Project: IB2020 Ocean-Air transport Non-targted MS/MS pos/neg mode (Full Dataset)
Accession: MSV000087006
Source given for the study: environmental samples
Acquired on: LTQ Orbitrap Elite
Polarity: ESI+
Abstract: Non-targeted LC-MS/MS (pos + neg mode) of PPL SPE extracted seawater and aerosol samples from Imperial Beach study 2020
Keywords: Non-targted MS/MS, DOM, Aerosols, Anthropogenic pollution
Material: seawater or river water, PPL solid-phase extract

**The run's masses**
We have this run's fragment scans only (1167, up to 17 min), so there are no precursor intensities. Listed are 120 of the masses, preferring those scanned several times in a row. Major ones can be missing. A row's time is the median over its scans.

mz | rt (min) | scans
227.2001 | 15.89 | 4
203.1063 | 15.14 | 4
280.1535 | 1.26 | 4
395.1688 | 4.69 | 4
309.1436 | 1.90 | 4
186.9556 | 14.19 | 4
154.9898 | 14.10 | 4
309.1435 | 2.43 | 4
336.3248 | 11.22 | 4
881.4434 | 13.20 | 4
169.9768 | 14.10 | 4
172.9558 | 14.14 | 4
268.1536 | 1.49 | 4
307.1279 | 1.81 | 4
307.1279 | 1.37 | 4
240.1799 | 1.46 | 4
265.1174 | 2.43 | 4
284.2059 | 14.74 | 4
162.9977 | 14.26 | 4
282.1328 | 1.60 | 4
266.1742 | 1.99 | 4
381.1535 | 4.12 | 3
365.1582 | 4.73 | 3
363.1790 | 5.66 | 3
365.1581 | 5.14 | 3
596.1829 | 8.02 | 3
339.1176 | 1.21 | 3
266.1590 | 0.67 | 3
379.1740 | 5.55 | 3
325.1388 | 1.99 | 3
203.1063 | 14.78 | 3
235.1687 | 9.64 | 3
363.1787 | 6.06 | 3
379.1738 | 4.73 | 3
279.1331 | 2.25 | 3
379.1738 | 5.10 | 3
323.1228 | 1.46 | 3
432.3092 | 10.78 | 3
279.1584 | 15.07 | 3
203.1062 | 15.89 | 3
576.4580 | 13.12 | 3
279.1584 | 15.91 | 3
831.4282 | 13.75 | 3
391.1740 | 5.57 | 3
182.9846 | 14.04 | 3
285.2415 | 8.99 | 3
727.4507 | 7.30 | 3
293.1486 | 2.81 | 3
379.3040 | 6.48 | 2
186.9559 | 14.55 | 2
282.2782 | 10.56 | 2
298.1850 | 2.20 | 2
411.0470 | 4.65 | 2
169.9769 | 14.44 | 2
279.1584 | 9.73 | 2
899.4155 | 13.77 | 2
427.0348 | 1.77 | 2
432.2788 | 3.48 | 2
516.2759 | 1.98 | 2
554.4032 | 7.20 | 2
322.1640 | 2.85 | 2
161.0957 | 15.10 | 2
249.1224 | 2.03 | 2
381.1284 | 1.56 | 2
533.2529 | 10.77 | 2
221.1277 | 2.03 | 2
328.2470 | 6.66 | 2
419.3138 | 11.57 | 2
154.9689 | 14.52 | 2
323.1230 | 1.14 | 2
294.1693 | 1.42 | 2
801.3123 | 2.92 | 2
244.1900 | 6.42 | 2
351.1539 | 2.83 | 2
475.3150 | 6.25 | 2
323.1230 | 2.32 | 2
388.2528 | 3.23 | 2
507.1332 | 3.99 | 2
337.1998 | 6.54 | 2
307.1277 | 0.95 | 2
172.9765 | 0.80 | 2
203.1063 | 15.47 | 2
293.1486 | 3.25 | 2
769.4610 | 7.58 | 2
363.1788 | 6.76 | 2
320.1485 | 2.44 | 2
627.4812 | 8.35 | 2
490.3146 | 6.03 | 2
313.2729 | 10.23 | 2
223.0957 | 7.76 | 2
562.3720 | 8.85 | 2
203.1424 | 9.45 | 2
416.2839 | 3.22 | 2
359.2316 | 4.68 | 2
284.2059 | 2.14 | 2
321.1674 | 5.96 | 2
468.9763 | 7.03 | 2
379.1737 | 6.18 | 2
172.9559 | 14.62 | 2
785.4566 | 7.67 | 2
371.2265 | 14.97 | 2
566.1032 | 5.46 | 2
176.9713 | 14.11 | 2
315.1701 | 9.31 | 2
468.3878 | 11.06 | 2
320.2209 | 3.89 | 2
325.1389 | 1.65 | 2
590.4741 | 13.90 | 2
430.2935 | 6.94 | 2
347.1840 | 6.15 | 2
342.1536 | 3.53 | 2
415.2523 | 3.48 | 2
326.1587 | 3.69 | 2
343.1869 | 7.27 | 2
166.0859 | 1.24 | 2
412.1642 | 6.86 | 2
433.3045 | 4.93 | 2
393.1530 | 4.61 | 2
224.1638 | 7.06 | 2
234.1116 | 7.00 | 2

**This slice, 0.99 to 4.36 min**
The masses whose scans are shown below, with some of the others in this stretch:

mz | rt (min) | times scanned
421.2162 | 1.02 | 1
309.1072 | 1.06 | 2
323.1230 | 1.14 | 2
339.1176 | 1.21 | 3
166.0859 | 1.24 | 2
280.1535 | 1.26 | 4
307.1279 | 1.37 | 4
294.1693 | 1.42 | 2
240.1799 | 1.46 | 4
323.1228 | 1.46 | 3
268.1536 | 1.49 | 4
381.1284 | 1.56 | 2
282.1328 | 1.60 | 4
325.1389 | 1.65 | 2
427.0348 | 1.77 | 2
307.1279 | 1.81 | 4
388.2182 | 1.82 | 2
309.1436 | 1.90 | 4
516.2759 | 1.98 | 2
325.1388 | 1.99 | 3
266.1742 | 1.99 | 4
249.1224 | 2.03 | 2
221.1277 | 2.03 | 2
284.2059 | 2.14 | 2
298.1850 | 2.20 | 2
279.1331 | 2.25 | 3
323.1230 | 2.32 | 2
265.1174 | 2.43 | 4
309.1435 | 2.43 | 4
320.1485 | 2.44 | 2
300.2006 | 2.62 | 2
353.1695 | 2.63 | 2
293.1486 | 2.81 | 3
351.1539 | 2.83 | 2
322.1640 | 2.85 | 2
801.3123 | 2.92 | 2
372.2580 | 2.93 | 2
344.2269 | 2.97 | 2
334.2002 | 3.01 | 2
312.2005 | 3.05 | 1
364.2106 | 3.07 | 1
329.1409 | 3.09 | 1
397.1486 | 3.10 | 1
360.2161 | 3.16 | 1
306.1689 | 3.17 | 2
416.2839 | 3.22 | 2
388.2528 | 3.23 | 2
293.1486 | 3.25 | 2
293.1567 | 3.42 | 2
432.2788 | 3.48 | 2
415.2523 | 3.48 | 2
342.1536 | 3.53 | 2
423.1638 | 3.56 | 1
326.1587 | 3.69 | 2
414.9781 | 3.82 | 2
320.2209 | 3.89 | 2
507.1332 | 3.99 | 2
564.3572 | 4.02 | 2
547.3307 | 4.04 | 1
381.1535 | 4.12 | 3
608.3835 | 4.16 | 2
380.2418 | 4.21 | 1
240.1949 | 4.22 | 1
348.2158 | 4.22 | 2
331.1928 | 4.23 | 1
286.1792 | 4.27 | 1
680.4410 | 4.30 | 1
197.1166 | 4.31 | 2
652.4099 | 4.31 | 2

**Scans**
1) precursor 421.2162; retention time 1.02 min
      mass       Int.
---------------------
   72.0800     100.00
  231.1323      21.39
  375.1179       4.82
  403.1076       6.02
By mass alone: 72.0800 C4H10N+. Candidate ion formulas, none certain: C18H33N2O9+ 0.19.

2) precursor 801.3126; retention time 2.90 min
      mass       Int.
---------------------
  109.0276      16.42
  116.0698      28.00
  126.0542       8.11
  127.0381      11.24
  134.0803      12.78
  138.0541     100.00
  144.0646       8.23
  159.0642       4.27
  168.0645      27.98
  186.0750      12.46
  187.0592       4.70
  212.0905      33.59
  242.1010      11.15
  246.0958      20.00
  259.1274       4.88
Ion formula probably C32H53N2O21+. Confidence 0.65.
Peak assignments:
  109.0276 C6H5O2+
  116.0698 C5H10NO2+
  126.0542 C6H8NO2+
  127.0381 C6H7O3+
  134.0803 C5H12NO3+
  138.0541 C7H8NO2+
  144.0646 C6H10NO3+
  159.0642 C7H11O4+
  168.0645 C8H10NO3+
  186.0750 C8H12NO4+
  187.0592 C8H11O5+
  212.0905 C10H14NO4+
  242.1010 C11H16NO5+
  246.0958 C10H16NO6+
  259.1274 C11H19N2O5+

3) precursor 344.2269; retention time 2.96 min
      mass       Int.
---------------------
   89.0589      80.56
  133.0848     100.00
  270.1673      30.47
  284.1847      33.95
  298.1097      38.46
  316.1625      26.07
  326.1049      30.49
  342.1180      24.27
Likely heptaethylene glycol, OCCOCCOCCOCCOCCOCCOCCO (C14H30O8, [M+NH4]+).

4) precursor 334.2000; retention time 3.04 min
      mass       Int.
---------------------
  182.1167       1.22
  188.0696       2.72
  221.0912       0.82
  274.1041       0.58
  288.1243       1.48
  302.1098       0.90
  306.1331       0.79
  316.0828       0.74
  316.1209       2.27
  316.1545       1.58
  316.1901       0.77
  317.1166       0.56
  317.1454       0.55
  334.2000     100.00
Tentatively Drotebanol, COc1ccc2c(c1OC)C13CCN(C)C(C2)C1(O)CCC(O)C3 (C19H27NO4, [M+H]+).

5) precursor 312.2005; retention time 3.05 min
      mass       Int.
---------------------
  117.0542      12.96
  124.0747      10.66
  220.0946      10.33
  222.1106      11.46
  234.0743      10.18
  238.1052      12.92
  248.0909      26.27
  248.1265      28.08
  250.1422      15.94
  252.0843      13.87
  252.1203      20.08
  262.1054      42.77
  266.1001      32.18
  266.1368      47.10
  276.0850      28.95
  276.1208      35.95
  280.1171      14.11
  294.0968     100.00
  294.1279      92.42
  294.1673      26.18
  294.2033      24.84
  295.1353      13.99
Composition C13H30NO7+; not identified further. This scan alone may not settle the call.

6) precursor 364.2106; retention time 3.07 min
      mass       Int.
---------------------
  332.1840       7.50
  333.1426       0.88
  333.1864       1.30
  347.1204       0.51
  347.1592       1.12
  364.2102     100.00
Ion formula probably C20H30NO5+. Confidence 0.68.
Peak assignments:
  332.1840 C19H26NO4+ (loss of CH4O)
  364.2102 C20H30NO5+ (precursor)

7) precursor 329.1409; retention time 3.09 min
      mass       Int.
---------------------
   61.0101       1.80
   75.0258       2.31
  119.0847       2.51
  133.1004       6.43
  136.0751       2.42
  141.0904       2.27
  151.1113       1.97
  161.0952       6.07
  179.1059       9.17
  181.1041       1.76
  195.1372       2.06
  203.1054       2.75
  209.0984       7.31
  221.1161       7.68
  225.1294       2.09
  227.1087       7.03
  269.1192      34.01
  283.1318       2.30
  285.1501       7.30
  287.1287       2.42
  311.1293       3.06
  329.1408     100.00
Precursor loses CO2 to 285.1501, C2H4O2 to 269.1192. Candidate ion formulas, none certain: C16H25O5S+ 0.88. If right, neutral C16H24O5S, [M+H]+. Assuming C16H25O5S+: fragments: 311.1293 C16H23O4S+, 287.1287 C14H23O4S+, 285.1501 C15H25O3S+, 269.1192 C14H21O3S+, 227.1087 C12H19O2S+, 225.1294 C13H21OS+, 221.1161 C13H17O3+, 209.0984 C12H17OS+, 203.1054 C13H15O2+, 195.1372 C12H19O2+, 181.1041 C11H17S+, 179.1059 C11H15O2+, 161.0952 C11H13O+, 151.1113 C10H15O+, 141.0904 C8H13O2+, 133.1004 C10H13+, 119.0847 C9H11+, 75.0258 C3H7S+, 61.0101 C2H5S+.

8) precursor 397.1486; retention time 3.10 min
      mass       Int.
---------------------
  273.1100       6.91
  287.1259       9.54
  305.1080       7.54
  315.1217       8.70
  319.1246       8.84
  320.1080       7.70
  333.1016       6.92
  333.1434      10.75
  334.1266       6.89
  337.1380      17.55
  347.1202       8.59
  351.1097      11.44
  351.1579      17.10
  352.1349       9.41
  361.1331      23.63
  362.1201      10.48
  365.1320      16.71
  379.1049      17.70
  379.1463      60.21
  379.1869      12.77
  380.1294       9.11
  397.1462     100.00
Reads as metal adduct ion. Confidence 0.71.

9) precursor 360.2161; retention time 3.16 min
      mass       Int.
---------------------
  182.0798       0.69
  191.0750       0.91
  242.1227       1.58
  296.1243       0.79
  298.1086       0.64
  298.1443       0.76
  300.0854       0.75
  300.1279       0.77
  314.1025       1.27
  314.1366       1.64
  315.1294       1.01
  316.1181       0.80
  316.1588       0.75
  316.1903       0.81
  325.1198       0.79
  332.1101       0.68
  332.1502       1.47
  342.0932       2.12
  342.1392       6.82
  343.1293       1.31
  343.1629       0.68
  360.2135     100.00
No confident match or formula.

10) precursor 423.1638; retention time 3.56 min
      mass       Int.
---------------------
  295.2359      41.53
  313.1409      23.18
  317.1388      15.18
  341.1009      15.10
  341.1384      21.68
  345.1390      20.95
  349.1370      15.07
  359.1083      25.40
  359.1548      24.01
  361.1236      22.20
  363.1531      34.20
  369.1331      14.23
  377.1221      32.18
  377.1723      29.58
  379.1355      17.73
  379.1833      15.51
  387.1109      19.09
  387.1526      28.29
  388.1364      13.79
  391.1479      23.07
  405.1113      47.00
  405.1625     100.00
Unknown.

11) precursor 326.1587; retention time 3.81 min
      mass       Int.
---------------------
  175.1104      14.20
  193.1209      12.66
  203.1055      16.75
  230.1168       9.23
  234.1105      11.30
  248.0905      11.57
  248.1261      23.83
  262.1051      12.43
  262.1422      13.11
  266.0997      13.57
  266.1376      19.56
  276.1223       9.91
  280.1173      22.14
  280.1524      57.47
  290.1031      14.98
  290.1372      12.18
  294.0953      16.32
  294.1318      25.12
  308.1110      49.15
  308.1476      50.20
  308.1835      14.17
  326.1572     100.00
Ion C16H24NO6+, likely [M+H]+ of C16H23NO6; structure open. Confidence 0.93.
Peak assignments:
  175.1104 C12H15O+ (loss of C4H9NO5)
  193.1209 C12H17O2+ (loss of C4H7NO4)
  203.1055 C13H15O2+ (loss of C3H9NO4)
  230.1168 C14H16NO2+
  234.1105 C13H16NO3+ (loss of C3H8O3)
  248.0905 C13H14NO4+
  248.1261 C14H18NO3+ (loss of C2H6O3)
  262.1051 C14H16NO4+
  262.1422 C15H20NO3+ (loss of CH2O2 + H2O)
  266.0997 C13H16NO5+ (loss of C3H8O)
  266.1376 C14H20NO4+ (loss of C2H4O2)
  280.1524 C15H22NO4+ (loss of CH2O2)
  290.1372 C16H20NO4+ (loss of 2 H2O)
  294.1318 C15H20NO5+ (loss of CH4O)
  308.1476 C16H22NO5+ (loss of H2O)
  326.1572 C16H24NO6+ (precursor)

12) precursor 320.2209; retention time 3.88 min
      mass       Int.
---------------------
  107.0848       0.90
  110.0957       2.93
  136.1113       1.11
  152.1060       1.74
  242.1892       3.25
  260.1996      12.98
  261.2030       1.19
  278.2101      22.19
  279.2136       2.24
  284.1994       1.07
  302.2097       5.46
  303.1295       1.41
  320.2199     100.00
Composition C19H30NO3+; not identified further. Confidence 1.00.
Peak assignments:
  107.0848 C8H11+
  110.0957 C7H12N+
  136.1113 C9H14N+ (loss of C10H16O3)
  152.1060 C9H14NO+ (loss of C10H16O2)
  242.1892 C17H24N+ (loss of C2H6O3)
  260.1996 C17H26NO+ (loss of C2H4O2)
  278.2101 C17H28NO2+ (loss of C2H2O)
  284.1994 C19H26NO+ (loss of 2 H2O)
  302.2097 C19H28NO2+ (loss of H2O)
  320.2199 C19H30NO3+ (precursor)

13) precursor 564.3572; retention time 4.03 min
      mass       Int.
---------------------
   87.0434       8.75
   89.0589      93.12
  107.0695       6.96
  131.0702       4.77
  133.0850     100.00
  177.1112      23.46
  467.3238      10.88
Level 3: C24H50O13 | [M+NH4]+ | dodecaethylene glycol or isomer | OCCOCCOCCOCCOCCOCCOCCOCCOCCOCCOCCOCCO.
Peak assignments:
  87.0434 C4H7O2+
  89.0589 C4H9O2+
  131.0702 C6H11O3+
  133.0850 C6H13O3+
  177.1112 C8H17O4+

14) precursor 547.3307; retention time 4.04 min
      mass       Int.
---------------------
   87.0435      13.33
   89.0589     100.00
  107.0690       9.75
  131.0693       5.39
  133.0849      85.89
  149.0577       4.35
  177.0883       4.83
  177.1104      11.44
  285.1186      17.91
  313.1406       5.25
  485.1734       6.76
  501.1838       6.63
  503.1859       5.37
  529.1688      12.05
Comes out with scan 13, and together they fit one molecule, C24H50O13, as [M+NH4]+ there and [M+H]+ here. Likely dodecaethylene glycol, OCCOCCOCCOCCOCCOCCOCCOCCOCCOCCOCCOCCO (C24H50O13, [M+H]+). Confidence 0.79. Likely class: Organooxygen compounds.
Candidates for C24H50O13 [M+H]+, with the chance of each:
  dodecaethylene glycol, OCCOCCOCCOCCOCCOCCOCCOCCOCCOCCOCCOCCO (79%)
  not listed (21%)
Peak assignments:
  87.0435 C4H7O2+
  89.0589 C4H9O2+ (*CCOCCO)
  107.0690 C4H11O3+ (*OCCOCCO)
  131.0693 C6H11O3+
  133.0849 C6H13O3+ (*CCOCCOCCO)
  149.0577 C9H9O2+
  177.1104 C8H17O4+ (*CCOCCOCCOCCO)

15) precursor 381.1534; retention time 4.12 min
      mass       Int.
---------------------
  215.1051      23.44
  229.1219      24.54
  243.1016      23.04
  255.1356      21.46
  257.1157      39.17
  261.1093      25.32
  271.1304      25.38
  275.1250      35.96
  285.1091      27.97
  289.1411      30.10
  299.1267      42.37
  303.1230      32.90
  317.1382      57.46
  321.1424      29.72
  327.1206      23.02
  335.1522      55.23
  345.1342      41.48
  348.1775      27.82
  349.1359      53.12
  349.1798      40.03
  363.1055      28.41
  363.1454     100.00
Precursor loses 3 H2O to 327.1206.

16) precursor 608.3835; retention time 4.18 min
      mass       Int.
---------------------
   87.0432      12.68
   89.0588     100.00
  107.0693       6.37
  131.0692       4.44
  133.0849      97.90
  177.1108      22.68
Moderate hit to HO-PEG13-OH, OCCOCCOCCOCCOCCOCCOCCOCCOCCOCCOCCOCCOCCO; C26H54O14 as [M+NH4]+. The formula is firmer than the structure.
Peak assignments:
  87.0432 C4H7O2+
  89.0588 C4H9O2+
  133.0849 C6H13O3+
  177.1108 C8H17O4+

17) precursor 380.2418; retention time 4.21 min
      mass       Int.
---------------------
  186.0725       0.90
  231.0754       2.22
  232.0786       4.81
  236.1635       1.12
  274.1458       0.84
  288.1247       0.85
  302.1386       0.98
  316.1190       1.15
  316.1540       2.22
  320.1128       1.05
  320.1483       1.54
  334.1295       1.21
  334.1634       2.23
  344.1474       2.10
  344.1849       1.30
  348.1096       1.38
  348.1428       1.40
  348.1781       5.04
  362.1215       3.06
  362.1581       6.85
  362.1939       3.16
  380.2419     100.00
Ion formula probably C21H34NO5+. This ion alone may not settle the call.

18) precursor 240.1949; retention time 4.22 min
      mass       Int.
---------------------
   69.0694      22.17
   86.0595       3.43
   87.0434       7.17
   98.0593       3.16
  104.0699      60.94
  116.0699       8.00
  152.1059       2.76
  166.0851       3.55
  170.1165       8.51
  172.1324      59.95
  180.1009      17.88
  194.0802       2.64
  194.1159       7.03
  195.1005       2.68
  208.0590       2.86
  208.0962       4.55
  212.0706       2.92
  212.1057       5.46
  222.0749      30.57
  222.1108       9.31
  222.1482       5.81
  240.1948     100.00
Ion C14H26NO2+, likely [M+H]+ of C14H25NO2; structure open. Confidence 0.81.
Candidates for C14H25NO2 [M+H]+, with the chance of each:
  CC(C)=CCN(CC=C(C)C)CCCC(=O)O (in silico) (11%)
  not listed (89%)
Peak assignments:
  69.0694 C5H9+ (loss of C9H17NO2)
  86.0595 C4H8NO+ (loss of C10H18O)
  87.0434 C4H7O2+ (loss of C10H19N)
  98.0593 C5H8NO+ (loss of C9H18O)
  104.0699 C4H10NO2+ (loss of C10H16)
  116.0699 C5H10NO2+ (loss of C9H16)
  152.1059 C9H14NO+ (loss of C5H12O)
  170.1165 C9H16NO2+ (loss of C5H10)
  172.1324 C9H18NO2+ (loss of C5H8)
  240.1948 C14H26NO2+ (precursor)

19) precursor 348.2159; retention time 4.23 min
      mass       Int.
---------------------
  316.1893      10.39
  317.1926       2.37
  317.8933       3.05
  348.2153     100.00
Ion formula probably C20H30NO4+. Confidence 0.74.
Peak assignments:
  316.1893 C19H26NO3+ (loss of CH4O)
  348.2153 C20H30NO4+ (precursor)

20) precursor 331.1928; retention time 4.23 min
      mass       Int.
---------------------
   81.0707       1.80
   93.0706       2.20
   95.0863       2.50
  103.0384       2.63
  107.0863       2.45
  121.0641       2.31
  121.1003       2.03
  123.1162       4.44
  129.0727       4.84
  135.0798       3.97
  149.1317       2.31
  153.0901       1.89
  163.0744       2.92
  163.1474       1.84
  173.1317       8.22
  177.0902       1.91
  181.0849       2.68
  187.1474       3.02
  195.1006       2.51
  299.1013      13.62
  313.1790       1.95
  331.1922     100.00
By mass alone: 173.1317 C13H17+, 163.1474 C12H19+, 153.0901 C9H13O2+, 149.1317 C11H17+, 123.1162 C9H15+, 121.1003 C9H13+, 121.0641 C8H9O+, 103.0384 C4H7O3+.

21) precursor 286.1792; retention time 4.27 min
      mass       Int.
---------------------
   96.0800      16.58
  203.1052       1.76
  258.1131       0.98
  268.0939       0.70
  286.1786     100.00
Ion C18H24NO2+, likely [M+H]+ of C18H23NO2; structure open. Confidence 0.79.
Peak assignments:
  96.0800 C6H10N+ (loss of C12H14O2)
  203.1052 C13H15O2+ (loss of C5H9N)
  286.1786 C18H24NO2+ (precursor)

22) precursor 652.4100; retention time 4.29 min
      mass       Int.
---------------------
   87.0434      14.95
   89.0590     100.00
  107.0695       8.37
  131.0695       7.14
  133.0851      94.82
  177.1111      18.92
[M+NH4]+ of C28H58O15. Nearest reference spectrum HO-PEG14-OH, OCCOCCOCCOCCOCCOCCOCCOCCOCCOCCOCCOCCOCCOCCO; the fit is partial, so an isomer is as likely.
Peak assignments:
  87.0434 C4H7O2+
  89.0590 C4H9O2+
  131.0695 C6H11O3+
  133.0851 C6H13O3+
  177.1111 C8H17O4+

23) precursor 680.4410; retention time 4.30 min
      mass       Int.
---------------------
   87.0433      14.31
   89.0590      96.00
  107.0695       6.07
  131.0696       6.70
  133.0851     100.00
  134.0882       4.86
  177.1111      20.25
Ion C30H66NO15+, likely [M+NH4]+ of C30H62O15; structure open. Confidence 0.87. Likely class: Organooxygen compounds.
Candidates for C30H62O15 [M+NH4]+, with the chance of each:
  CCOCCOCCOCCOCCOCCOCCOCCOCCOCCOCCOCCOCCOCCOCCO (43%)
  OCCOCCOCCOCCOCCOCCOCCCCOCCOCCOCCOCCOCCOCCOCCO (17%)
  not listed (40%)
Peak assignments:
  87.0433 C4H7O2+
  89.0590 C4H9O2+
  107.0695 C4H11O3+
  131.0696 C6H11O3+
  133.0851 C6H13O3+
  177.1111 C8H17O4+

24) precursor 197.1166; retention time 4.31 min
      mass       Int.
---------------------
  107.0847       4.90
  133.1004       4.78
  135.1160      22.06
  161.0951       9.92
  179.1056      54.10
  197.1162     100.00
[M+H]+, C11H16O3, CC1(C)CC(O)CC2(C)OC(=O)C=C12, Loliolide [level 2] Regioisomers cannot be ruled out by MS2. Class: Benzofurans.
Peak assignments:
  107.0847 C8H11+ (loss of C3H6O3)
  133.1004 C10H13+ (loss of CH2O2 + H2O)
  135.1160 C10H15+ (loss of CH2O3)
  161.0951 C11H13O+ (loss of 2 H2O)
  179.1056 C11H15O2+ (loss of H2O)
  197.1162 C11H17O3+ (precursor)

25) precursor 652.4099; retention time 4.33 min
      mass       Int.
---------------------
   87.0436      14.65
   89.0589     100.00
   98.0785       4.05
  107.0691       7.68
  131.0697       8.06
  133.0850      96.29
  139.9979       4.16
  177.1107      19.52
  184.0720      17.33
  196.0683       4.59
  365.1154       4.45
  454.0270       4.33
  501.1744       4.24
Likely HO-PEG14-OH, OCCOCCOCCOCCOCCOCCOCCOCCOCCOCCOCCOCCOCCOCCO (C28H58O15, [M+NH4]+). Confidence 0.84. Likely class: Organooxygen compounds.
Candidates for C28H58O15 [M+NH4]+, with the chance of each:
  HO-PEG14-OH, OCCOCCOCCOCCOCCOCCOCCOCCOCCOCCOCCOCCOCCOCCO (84%)
  not listed (16%)
Peak assignments:
  87.0436 C4H7O2+
  89.0589 C4H9O2+ (*CCOCCO)
  107.0691 C4H11O3+ (*OCCOCCO)
  131.0697 C6H11O3+
  133.0850 C6H13O3+ (*CCOCCOCCO)
  177.1107 C8H17O4+ (*CCOCCOCCOCCO)

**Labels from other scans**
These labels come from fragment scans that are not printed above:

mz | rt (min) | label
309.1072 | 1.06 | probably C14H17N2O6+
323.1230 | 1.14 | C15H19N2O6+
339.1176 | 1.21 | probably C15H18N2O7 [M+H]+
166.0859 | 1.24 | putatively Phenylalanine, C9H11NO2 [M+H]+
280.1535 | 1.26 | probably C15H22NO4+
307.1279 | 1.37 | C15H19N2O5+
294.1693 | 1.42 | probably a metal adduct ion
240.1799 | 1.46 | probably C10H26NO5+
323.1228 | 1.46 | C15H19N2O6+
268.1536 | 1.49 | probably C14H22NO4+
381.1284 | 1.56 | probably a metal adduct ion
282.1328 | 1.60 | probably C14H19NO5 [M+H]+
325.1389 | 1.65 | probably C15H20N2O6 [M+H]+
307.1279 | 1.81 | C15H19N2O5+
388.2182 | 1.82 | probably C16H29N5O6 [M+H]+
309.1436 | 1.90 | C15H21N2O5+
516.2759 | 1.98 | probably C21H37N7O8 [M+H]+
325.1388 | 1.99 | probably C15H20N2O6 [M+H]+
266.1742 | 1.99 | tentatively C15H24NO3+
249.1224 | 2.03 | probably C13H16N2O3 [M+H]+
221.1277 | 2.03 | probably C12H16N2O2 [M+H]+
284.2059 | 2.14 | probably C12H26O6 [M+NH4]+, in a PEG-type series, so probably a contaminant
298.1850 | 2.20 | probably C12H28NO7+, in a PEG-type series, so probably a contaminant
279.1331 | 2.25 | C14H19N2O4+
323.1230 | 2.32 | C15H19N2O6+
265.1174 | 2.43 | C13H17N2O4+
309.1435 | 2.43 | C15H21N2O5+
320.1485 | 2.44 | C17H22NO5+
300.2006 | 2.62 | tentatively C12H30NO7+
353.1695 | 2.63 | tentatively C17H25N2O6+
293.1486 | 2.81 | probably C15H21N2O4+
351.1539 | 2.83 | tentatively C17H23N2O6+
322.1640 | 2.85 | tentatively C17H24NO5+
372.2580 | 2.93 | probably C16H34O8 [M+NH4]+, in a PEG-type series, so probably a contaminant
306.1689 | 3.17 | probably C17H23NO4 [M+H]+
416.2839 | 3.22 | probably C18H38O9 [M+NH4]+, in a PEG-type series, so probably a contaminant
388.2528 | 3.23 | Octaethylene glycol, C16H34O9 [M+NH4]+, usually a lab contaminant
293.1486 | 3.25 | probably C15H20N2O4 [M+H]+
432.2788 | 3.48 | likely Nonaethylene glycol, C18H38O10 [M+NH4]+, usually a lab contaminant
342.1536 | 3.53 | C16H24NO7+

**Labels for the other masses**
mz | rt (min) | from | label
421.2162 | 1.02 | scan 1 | unknown
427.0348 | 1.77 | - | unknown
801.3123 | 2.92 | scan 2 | tentatively C32H53N2O21+
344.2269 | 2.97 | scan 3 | likely heptaethylene glycol, C14H30O8 [M+NH4]+, usually a lab contaminant
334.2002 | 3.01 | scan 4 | tentatively Drotebanol, C19H27NO4 [M+H]+
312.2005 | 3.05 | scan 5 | probably C13H30NO7+
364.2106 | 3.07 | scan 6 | tentatively C20H30NO5+
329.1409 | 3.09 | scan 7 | unknown
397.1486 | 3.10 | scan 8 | probably a metal adduct ion
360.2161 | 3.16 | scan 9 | unknown
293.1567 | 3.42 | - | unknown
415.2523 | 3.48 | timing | probably [M+H]+ of the molecule that gives 432.2788 (likely Nonaethylene glycol), usually a lab contaminant
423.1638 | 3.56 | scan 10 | unknown
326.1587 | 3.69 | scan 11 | probably C16H23NO6 [M+H]+
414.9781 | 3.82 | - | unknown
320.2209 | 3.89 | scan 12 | C19H30NO3+
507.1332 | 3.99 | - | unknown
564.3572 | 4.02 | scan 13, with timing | probably [M+NH4]+ of the molecule that gives 547.3307 (likely dodecaethylene glycol), usually a lab contaminant
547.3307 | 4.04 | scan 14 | likely dodecaethylene glycol, C24H50O13 [M+H]+, usually a lab contaminant
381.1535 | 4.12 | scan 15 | unknown
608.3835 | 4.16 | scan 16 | tentatively HO-PEG13-OH or an isomer, C26H54O14 [M+NH4]+, usually a lab contaminant
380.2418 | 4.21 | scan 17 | tentatively C21H34NO5+
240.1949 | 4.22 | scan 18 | probably C14H25NO2 [M+H]+
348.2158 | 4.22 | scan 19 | tentatively C20H30NO4+
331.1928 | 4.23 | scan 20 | unknown
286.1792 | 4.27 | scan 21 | probably C18H23NO2 [M+H]+
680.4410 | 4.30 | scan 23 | probably C30H62O15 [M+NH4]+, in a PEG-type series, so probably a contaminant
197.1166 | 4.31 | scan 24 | putatively Loliolide, C11H16O3 [M+H]+
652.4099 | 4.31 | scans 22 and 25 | likely HO-PEG14-OH, C28H58O15 [M+NH4]+, usually a lab contaminant

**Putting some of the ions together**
- At 3.48 min, 2 masses probably come from one molecule, likely Nonaethylene glycol (C18H38O10), usually a lab contaminant: 432.2788 [M+NH4]+ and 415.2523 [M+H]+.
- At 4.04 min, 2 masses probably come from one molecule, likely dodecaethylene glycol (C24H50O13), usually a lab contaminant: 547.3307 [M+H]+ and 564.3572 [M+NH4]+.